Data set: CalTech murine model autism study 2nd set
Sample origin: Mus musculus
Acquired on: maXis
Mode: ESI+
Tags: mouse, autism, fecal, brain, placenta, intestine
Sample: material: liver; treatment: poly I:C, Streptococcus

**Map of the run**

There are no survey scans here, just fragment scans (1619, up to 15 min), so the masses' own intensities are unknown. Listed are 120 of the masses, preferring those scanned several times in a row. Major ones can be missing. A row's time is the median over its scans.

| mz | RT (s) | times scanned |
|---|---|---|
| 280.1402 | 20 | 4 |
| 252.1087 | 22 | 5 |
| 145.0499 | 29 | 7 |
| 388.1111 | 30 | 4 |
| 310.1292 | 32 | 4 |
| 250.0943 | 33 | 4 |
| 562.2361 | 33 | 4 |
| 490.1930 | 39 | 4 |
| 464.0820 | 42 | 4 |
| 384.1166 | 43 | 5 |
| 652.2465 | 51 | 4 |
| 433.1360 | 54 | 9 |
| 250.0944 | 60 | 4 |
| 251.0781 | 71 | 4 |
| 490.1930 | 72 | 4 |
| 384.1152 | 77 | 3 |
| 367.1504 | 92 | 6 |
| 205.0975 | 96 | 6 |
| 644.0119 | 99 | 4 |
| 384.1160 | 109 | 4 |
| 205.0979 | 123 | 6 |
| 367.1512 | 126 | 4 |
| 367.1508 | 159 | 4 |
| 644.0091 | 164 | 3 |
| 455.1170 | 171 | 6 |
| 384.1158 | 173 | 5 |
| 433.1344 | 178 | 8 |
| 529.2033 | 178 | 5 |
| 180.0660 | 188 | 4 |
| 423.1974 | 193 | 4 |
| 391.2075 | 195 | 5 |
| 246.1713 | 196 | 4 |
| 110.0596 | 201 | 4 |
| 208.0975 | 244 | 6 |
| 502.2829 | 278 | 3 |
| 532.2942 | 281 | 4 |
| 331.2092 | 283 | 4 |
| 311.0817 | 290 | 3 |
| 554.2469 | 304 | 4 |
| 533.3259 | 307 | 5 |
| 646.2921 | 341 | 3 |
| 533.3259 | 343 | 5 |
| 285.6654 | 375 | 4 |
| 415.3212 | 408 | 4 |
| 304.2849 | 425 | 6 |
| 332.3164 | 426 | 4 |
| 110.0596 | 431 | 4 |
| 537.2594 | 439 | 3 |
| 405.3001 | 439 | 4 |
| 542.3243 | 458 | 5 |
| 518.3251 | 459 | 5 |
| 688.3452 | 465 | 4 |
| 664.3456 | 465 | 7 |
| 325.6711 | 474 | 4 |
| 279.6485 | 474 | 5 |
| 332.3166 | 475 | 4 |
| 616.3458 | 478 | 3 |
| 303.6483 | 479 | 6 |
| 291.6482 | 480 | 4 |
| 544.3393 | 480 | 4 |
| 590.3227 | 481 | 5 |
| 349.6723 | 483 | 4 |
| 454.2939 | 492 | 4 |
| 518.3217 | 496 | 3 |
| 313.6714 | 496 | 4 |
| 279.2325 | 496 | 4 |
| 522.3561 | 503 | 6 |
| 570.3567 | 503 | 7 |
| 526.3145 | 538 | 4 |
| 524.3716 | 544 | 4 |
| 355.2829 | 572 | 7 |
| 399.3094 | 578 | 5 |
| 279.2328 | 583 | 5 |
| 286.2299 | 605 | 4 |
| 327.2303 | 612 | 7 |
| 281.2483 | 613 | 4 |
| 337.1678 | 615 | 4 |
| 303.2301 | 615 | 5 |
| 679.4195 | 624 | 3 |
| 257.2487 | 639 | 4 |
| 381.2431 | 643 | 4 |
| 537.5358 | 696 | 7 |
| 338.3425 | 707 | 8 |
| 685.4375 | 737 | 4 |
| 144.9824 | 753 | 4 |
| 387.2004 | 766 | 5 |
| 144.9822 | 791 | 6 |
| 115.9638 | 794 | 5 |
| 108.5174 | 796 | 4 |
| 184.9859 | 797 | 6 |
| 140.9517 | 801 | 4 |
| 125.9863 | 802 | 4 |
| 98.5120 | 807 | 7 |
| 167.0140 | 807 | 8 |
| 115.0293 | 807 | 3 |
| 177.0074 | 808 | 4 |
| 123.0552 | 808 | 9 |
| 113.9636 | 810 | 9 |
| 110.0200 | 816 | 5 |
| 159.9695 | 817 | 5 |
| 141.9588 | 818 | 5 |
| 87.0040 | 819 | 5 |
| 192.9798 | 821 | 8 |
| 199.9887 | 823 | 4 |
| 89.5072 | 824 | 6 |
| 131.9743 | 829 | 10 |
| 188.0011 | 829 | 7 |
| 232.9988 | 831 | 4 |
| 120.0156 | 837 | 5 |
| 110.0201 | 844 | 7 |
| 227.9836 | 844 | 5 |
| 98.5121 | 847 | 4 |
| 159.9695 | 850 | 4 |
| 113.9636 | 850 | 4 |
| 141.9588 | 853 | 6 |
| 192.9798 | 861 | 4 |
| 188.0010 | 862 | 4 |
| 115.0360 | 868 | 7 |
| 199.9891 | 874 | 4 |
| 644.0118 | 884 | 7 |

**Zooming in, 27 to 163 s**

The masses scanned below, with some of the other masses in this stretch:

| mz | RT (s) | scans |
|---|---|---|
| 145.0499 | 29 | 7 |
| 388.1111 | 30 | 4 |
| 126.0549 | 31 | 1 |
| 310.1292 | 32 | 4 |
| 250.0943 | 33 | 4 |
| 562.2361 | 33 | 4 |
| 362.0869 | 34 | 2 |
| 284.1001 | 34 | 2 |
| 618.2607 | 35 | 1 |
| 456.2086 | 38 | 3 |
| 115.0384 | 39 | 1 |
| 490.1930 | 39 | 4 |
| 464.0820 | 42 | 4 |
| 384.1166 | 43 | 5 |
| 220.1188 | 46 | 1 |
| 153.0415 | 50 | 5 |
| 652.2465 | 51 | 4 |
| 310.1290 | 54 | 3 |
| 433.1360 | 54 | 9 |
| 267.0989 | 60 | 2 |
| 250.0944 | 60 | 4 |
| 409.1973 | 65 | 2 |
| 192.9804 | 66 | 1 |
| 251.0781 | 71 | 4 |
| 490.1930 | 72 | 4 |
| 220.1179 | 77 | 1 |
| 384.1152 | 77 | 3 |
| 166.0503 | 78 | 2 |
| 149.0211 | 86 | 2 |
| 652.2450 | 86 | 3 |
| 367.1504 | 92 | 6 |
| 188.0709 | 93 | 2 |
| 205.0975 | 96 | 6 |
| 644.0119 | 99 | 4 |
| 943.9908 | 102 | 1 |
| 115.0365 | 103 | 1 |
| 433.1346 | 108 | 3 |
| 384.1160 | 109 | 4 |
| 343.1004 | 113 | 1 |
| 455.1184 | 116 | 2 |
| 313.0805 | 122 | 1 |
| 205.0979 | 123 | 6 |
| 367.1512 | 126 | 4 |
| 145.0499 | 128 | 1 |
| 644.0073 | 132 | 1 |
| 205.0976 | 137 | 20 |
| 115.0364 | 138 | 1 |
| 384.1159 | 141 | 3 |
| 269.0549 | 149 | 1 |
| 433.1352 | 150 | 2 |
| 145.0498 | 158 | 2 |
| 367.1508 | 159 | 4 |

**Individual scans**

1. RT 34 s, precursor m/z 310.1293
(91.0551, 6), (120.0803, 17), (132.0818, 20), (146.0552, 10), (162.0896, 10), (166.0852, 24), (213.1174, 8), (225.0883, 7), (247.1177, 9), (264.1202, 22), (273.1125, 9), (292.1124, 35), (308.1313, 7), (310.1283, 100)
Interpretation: Best ion formula, uncertain: C15H20NO6+.

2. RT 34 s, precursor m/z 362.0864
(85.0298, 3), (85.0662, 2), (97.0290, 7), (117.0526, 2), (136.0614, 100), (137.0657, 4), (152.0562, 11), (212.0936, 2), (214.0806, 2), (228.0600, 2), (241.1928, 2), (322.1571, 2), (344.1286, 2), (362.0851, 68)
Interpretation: C11H17N5O7P+; most likely C11H16N5O7P as [M+H]+. No structure assigned.
Peak formulas, by exact mass: 97.0290: C5H5O2+; 362.0851: C11H17N5O7P+ precursor
Candidates for C11H16N5O7P [M+H]+, with the chance of each: COP(=O)(O)OCC1OC(n2cnc3c(N)ncnc32)C(O)C1O: 16%; none of these: 84%

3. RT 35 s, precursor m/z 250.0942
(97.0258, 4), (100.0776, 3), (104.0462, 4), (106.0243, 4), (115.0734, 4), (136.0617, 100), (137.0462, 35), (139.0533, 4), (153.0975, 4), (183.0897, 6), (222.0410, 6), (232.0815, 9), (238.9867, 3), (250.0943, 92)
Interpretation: C10H12N5O3+; most likely C10H11N5O3 as [M+H]+. No structure assigned. A better scan would help confirm this.
Peak formulas, by exact mass: 136.0617: C5H6N5+ (loss of C5H6O3); 137.0462: C5H5N4O+ (loss of C5H7NO2); 250.0943: C10H12N5O3+ precursor

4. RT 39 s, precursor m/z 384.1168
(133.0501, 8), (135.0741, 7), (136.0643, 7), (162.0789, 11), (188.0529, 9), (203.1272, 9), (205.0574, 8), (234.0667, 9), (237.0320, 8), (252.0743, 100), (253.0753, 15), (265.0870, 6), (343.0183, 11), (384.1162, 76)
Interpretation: Tentatively S-N6-succinyladenosine, O=C(O)CC(Nc1ncnc2c1ncn2C1OC(CO)C(O)C1O)C(=O)O (C14H17N5O8, [M+H]+).
Peak formulas, by exact mass: 133.0501: C5H9O4+; 162.0789: C9H10N2O+•; 205.0574: C5H9N4O5+ (loss of C9H9NO3); 252.0743: C9H10N5O4+ (loss of C5H8O4); 384.1162: C14H18N5O8+ precursor
Candidates for C14H17N5O8 [M+H]+, with the chance of each: S-N6-succinyladenosine, O=C(O)CC(Nc1ncnc2c1ncn2C1OC(CO)C(O)C1O)C(=O)O: 60%; none of these: 40%

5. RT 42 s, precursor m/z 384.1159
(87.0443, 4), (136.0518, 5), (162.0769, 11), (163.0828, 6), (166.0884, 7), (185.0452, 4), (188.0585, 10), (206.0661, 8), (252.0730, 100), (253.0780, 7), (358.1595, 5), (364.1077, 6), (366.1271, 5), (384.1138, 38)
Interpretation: Likely S-N6-succinyladenosine, O=C(O)CC(Nc1ncnc2c1ncn2C1OC(CO)C(O)C1O)C(=O)O or a close isomer (C14H17N5O8, [M+H]+).
Peak formulas, by exact mass: 87.0443: C4H7O2+; 163.0828: C4H11N4O3+; 188.0585: C10H8N2O2+•; 206.0661: C7H12NO6+ (loss of C7H6N4O2); 252.0730: C9H10N5O4+ (loss of C5H8O4); 384.1138: C14H18N5O8+ precursor
Candidates for C14H17N5O8 [M+H]+, with the chance of each: S-N6-succinyladenosine, O=C(O)CC(Nc1ncnc2c1ncn2C1OC(CO)C(O)C1O)C(=O)O: 43%; none of these: 57%

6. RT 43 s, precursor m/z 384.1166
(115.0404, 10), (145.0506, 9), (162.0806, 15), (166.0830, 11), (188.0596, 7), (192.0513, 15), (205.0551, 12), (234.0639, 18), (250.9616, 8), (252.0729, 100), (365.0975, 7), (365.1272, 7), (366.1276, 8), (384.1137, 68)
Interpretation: Tentatively S-N6-succinyladenosine, O=C(O)CC(Nc1ncnc2c1ncn2C1OC(CO)C(O)C1O)C(=O)O (C14H17N5O8, [M+H]+).
Peak formulas, by exact mass: 166.0830: C4H12N3O4+; 252.0729: C9H10N5O4+ (loss of C5H8O4); 384.1137: C14H18N5O8+ precursor
Candidates for C14H17N5O8 [M+H]+, with the chance of each: S-N6-succinyladenosine, O=C(O)CC(Nc1ncnc2c1ncn2C1OC(CO)C(O)C1O)C(=O)O: 58%; none of these: 42%

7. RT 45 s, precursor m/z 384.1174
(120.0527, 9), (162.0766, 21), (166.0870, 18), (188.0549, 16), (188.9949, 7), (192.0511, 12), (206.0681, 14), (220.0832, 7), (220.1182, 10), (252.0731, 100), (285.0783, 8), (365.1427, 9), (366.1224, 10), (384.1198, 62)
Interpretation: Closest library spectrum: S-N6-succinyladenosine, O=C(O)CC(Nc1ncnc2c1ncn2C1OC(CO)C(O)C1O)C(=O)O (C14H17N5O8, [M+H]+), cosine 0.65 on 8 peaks; too weak to name it. Ranked ion formulas (unconfirmed): C12H23N3O9P+, score 0.13.

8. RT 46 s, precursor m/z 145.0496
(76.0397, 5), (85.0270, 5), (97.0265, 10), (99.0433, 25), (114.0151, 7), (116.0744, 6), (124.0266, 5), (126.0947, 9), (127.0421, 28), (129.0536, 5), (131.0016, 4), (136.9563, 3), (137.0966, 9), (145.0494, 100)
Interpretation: Ion formula C6H9O4+; adduct and structure open.

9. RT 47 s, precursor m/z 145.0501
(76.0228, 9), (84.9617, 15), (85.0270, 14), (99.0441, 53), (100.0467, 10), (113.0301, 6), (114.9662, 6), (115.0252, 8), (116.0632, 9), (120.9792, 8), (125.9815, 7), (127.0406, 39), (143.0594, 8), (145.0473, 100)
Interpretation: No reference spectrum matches. No formula scored well. Mass differences fit H2O to 127.0406, CH2O2 to 99.0441.

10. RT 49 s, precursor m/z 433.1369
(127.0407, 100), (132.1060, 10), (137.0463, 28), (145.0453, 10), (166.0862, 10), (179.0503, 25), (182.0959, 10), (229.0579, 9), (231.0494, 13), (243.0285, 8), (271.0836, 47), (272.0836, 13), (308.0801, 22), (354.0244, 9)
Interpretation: Best ion formula, uncertain: C18H25O12+. A better scan would help confirm this. Much of the strong signal is not assigned to this ion.

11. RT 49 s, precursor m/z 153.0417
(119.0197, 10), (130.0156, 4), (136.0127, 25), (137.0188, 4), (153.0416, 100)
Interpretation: Ion formula C5H5N4O2+; adduct and structure open. A better scan would help confirm this.

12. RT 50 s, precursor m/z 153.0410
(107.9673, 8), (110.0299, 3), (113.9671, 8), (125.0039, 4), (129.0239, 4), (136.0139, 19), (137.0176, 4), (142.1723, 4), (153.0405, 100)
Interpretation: Tentatively Oxypurinol, O=c1nc2[nH][nH]cc-2c(=O)[nH]1 (C5H4N4O2, [M+H]+).

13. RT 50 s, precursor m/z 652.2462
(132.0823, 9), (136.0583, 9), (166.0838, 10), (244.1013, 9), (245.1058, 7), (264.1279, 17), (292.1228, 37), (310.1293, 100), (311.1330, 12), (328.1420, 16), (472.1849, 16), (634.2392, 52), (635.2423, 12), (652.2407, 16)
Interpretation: Best ion formula, uncertain: C27H42NO17+. A better scan would help confirm this.

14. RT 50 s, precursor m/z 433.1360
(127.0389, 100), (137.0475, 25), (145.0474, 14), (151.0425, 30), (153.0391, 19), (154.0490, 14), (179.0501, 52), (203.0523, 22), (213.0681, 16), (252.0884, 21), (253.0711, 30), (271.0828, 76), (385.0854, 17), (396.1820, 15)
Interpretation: Best ion formula, uncertain: C18H25O12+. A better scan would help confirm this.

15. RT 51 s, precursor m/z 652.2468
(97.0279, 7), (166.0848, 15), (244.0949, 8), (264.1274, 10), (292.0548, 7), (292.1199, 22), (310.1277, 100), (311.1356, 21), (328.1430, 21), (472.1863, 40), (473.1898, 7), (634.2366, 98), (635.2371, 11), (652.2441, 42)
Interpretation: Best ion formula, uncertain: C27H42NO17+. A better scan would help confirm this.
Peak formulas, by exact mass: 97.0279: C5H5O2+; 292.1199: C15H18NO5+; 310.1277: C15H20NO6+; 311.1356: C12H23O9+; 634.2366: C27H40NO16+ (loss of H2O); 652.2441: C27H42NO17+ precursor

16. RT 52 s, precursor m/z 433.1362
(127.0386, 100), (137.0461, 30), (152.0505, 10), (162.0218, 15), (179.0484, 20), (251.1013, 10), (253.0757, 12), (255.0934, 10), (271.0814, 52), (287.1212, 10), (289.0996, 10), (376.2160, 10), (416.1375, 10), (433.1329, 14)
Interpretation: Best ion formula, uncertain: C18H25O12+. A better scan would help confirm this.
Peak formulas, by exact mass: 127.0386: C6H7O3+; 271.0814: C12H15O7+ (loss of C6H10O5); 433.1329: C18H25O12+ precursor

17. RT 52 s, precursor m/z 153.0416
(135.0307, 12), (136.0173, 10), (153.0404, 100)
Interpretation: Tentatively Oxypurinol, O=c1nc2[nH][nH]cc-2c(=O)[nH]1 or a related isomer (C5H4N4O2, [M+H]+). A better scan would help confirm this.
Peak formulas, by exact mass: 135.0307: C5H3N4O+ (loss of H2O); 153.0404: C5H5N4O2+ precursor
Candidates for C5H4N4O2 [M+H]+, with the chance of each: Oxypurinol, O=c1nc2[nH][nH]cc-2c(=O)[nH]1: 31%; none of these: 69%

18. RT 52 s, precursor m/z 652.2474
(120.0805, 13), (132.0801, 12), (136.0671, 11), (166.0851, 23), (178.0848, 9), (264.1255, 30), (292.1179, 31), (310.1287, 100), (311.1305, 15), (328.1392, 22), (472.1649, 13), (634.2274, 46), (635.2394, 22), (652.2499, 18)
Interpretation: Best ion formula, uncertain: C27H42NO17+. A better scan would help confirm this.
Peak formulas, by exact mass: 120.0805: C8H10N+; 132.0801: C9H10N+; 292.1179: C15H18NO5+; 310.1287: C15H20NO6+; 328.1392: C15H22NO7+; 472.1649: C17H30NO14+ (loss of C10H12O3); 652.2499: C27H42NO17+ precursor

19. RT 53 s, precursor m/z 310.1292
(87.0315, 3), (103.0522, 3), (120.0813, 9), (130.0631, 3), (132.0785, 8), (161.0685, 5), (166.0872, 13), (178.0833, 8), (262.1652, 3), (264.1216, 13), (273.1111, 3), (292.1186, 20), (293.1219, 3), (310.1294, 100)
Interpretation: Best ion formula, uncertain: C15H20NO6+.
Peak formulas, by exact mass: 120.0813: C8H10N+ (loss of C7H10O6); 166.0872: C9H12NO2+ (loss of C6H8O4); 292.1186: C15H18NO5+ (loss of H2O); 310.1294: C15H20NO6+ precursor

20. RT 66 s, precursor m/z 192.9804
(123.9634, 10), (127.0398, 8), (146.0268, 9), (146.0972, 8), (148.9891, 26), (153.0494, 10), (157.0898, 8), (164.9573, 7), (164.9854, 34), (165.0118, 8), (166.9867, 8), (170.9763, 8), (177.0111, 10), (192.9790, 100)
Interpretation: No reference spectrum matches. No formula scored well. Mass differences fit CO to 164.9854.

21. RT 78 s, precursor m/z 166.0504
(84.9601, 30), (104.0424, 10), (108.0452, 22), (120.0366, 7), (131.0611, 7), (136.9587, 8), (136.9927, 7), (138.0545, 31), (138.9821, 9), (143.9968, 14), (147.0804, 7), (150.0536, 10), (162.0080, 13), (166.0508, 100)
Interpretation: C8H8NO3+; most likely C8H7NO3 as [M+H]+. No structure assigned.

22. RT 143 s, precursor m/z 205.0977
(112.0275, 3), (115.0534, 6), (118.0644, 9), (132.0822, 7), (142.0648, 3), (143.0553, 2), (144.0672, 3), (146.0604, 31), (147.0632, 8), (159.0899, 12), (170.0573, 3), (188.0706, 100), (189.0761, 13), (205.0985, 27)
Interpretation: Tentatively Tryptophan, NC(Cc1c[nH]c2ccccc12)C(=O)O (C11H12N2O2, [M+H]+). Likely class: Indoles and derivatives. A better scan would help confirm this.
Peak formulas, by exact mass: 118.0644: C8H8N+ (loss of C3H5NO2); 146.0604: C9H8NO+ (loss of C2H5NO); 188.0706: C11H10NO2+ (loss of NH3); 205.0985: C11H13N2O2+ precursor
Candidates for C11H12N2O2 [M+H]+, with the chance of each: Tryptophan, NC(Cc1c[nH]c2ccccc12)C(=O)O: 70%; 2-(1H-indol-3-ylmethylamino)acetic acid, O=C(O)CNCc1c[nH]c2ccccc12: 4%; none of these: 26%

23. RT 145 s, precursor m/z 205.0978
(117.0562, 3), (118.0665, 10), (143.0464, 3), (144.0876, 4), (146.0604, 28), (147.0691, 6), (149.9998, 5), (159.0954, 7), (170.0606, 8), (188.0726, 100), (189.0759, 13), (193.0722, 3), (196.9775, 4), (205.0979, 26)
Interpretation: Ion formula C11H13N2O2+; adduct and structure open. A better scan would help confirm this.

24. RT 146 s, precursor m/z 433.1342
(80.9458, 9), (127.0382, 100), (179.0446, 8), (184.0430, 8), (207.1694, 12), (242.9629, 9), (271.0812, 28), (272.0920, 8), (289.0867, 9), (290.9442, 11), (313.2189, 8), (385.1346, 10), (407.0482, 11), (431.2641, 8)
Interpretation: C18H25O12+; most likely C18H24O12 as [M+H]+. No structure assigned.

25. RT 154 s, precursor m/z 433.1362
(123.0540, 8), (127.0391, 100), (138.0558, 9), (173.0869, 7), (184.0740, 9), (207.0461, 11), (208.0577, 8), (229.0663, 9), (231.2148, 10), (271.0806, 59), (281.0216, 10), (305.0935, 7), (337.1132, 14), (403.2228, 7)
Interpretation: C18H25O12+; most likely C18H24O12 as [M+H]+. No structure assigned. A better scan would help confirm this.
Peak formulas, by exact mass: 127.0391: C6H7O3+; 229.0663: C17H9O+; 271.0806: C12H15O7+ (loss of C6H10O5); 337.1132: C13H21O10+ (loss of C5H4O2)

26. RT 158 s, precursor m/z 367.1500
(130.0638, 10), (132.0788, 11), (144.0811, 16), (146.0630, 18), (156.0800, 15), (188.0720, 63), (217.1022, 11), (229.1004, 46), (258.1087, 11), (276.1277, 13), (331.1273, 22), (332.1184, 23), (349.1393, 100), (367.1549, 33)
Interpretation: Likely 1-beta-D-Glucopyranosyl-L-tryptophan, NC(Cc1cn(C2OC(CO)C(O)C(O)C2O)c2ccccc12)C(=O)O or a close isomer (C17H22N2O7, [M+H]+). A better scan would help confirm this.
Peak formulas, by exact mass: 144.0811: C10H10N+; 188.0720: C11H10NO2+ (loss of C6H13NO5); 349.1393: C17H21N2O6+ (loss of H2O); 367.1549: C17H23N2O7+ precursor
Candidates for C17H22N2O7 [M+H]+, with the chance of each: 1-beta-D-Glucopyranosyl-L-tryptophan, NC(Cc1cn(C2OC(CO)C(O)C(O)C2O)c2ccccc12)C(=O)O: 17%; Tryptophan 2-C-mannoside, NC(Cc1c(C2OC(CO)C(O)C(O)C2O)[nH]c2ccccc12)C(=O)O: 10%; none of these: 73%

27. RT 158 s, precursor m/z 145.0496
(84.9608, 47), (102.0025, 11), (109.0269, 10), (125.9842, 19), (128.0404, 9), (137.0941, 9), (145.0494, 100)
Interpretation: Best ion formula, uncertain: C6H9O4+.

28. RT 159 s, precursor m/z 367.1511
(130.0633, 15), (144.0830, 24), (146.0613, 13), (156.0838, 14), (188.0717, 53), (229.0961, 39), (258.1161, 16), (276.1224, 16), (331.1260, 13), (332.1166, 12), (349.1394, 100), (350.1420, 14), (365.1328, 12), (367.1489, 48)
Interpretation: Likely 1-beta-D-Glucopyranosyl-L-tryptophan, NC(Cc1cn(C2OC(CO)C(O)C(O)C2O)c2ccccc12)C(=O)O or a close isomer (C17H22N2O7, [M+H]+).
Peak formulas, by exact mass: 146.0613: C9H8NO+; 188.0717: C11H10NO2+ (loss of C6H13NO5); 229.0961: C10H15NO5+•; 276.1224: C15H18NO4+ (loss of C2H5NO3); 349.1394: C17H21N2O6+ (loss of H2O); 367.1489: C17H23N2O7+ precursor
Candidates for C17H22N2O7 [M+H]+, with the chance of each: 1-beta-D-Glucopyranosyl-L-tryptophan, NC(Cc1cn(C2OC(CO)C(O)C(O)C2O)c2ccccc12)C(=O)O: 9%; Tryptophan 2-C-mannoside, NC(Cc1c(C2OC(CO)C(O)C(O)C2O)[nH]c2ccccc12)C(=O)O: 9%; none of these: 82%

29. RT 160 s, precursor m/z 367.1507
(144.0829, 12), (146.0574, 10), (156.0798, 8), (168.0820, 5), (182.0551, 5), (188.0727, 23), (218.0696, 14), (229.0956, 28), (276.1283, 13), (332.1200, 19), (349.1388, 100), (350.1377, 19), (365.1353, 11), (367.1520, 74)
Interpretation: Likely 1-beta-D-Glucopyranosyl-L-tryptophan, NC(Cc1cn(C2OC(CO)C(O)C(O)C2O)c2ccccc12)C(=O)O or a close isomer (C17H22N2O7, [M+H]+). A better scan would help confirm this.
Peak formulas, by exact mass: 168.0820: C12H10N+ (loss of C5H13NO7); 218.0696: C11H10N2O3+•; 229.0956: C10H15NO5+•; 349.1388: C17H21N2O6+ (loss of H2O); 367.1520: C17H23N2O7+ precursor
Candidates for C17H22N2O7 [M+H]+, with the chance of each: 1-beta-D-Glucopyranosyl-L-tryptophan, NC(Cc1cn(C2OC(CO)C(O)C(O)C2O)c2ccccc12)C(=O)O: 17%; Tryptophan 2-C-mannoside, NC(Cc1c(C2OC(CO)C(O)C(O)C2O)[nH]c2ccccc12)C(=O)O: 10%; none of these: 73%

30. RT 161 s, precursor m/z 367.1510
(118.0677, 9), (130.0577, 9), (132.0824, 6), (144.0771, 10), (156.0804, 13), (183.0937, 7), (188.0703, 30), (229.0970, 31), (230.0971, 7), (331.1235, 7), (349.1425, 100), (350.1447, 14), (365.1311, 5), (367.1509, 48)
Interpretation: Ion formula C17H23N2O7+; adduct and structure open. A better scan would help confirm this.

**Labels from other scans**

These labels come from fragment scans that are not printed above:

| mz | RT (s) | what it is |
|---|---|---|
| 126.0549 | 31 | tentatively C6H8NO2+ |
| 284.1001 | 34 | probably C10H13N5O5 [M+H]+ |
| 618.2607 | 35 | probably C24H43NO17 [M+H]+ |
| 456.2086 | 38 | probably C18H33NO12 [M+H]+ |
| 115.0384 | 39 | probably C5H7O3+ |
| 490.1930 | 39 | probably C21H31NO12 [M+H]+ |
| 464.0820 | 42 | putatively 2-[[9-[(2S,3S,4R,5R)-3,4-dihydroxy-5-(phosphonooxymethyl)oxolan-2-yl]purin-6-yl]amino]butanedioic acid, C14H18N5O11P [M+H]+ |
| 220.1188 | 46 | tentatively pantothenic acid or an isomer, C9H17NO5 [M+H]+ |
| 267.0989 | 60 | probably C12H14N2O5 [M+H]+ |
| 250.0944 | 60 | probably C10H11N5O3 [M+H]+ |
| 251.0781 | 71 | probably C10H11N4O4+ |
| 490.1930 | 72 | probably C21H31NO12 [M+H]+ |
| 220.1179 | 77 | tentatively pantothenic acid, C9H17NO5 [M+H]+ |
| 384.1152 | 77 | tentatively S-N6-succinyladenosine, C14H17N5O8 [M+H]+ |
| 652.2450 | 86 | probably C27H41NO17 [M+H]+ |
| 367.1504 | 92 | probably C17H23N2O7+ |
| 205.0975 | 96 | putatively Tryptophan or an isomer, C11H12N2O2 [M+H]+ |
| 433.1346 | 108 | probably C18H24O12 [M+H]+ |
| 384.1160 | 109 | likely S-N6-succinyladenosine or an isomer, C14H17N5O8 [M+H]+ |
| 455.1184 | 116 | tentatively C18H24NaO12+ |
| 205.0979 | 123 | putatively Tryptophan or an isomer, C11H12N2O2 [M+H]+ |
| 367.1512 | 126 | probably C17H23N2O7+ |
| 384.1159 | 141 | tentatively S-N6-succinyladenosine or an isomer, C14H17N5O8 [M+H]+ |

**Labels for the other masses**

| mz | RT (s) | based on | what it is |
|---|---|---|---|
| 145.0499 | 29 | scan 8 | probably C6H9O4+ |
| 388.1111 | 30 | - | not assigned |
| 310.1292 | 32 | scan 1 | tentatively C15H20NO6+ |
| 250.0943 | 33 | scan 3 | probably C10H11N5O3 [M+H]+ |
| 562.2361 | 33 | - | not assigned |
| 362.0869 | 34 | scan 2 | probably C11H16N5O7P [M+H]+ |
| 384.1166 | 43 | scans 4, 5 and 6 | likely S-N6-succinyladenosine or an isomer, C14H17N5O8 [M+H]+ |
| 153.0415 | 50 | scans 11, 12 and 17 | tentatively Oxypurinol, C5H4N4O2 [M+H]+ |
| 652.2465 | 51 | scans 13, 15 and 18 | tentatively C27H42NO17+ |
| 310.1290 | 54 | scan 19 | tentatively C15H20NO6+ |
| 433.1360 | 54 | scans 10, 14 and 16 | tentatively C18H25O12+ (the spectrum may be mixed) |
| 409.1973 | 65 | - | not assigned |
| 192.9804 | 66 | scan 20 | not assigned |
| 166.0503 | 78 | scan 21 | probably C8H7NO3 [M+H]+ |
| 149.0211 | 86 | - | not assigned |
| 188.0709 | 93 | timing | probably [M+H-NH3]+ of the molecule that gives 205.0975 (putatively Tryptophan or an isomer) |
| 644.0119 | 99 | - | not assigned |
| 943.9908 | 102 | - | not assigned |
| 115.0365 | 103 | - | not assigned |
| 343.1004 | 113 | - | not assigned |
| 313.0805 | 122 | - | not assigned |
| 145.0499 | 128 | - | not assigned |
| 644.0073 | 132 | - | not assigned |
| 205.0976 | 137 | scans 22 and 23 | tentatively Tryptophan, C11H12N2O2 [M+H]+ |
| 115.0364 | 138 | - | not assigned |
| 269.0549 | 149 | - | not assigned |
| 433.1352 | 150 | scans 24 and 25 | probably C18H24O12 [M+H]+ |
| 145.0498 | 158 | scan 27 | tentatively C6H9O4+ |
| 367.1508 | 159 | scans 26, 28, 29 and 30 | likely 1-beta-D-Glucopyranosyl-L-tryptophan or an isomer, C17H22N2O7 [M+H]+ |

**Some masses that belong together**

- At 96 s, 2 masses probably come from one molecule, putatively Tryptophan or an isomer (C11H12N2O2): 205.0975 [M+H]+ and 188.0709 [M+H-NH3]+.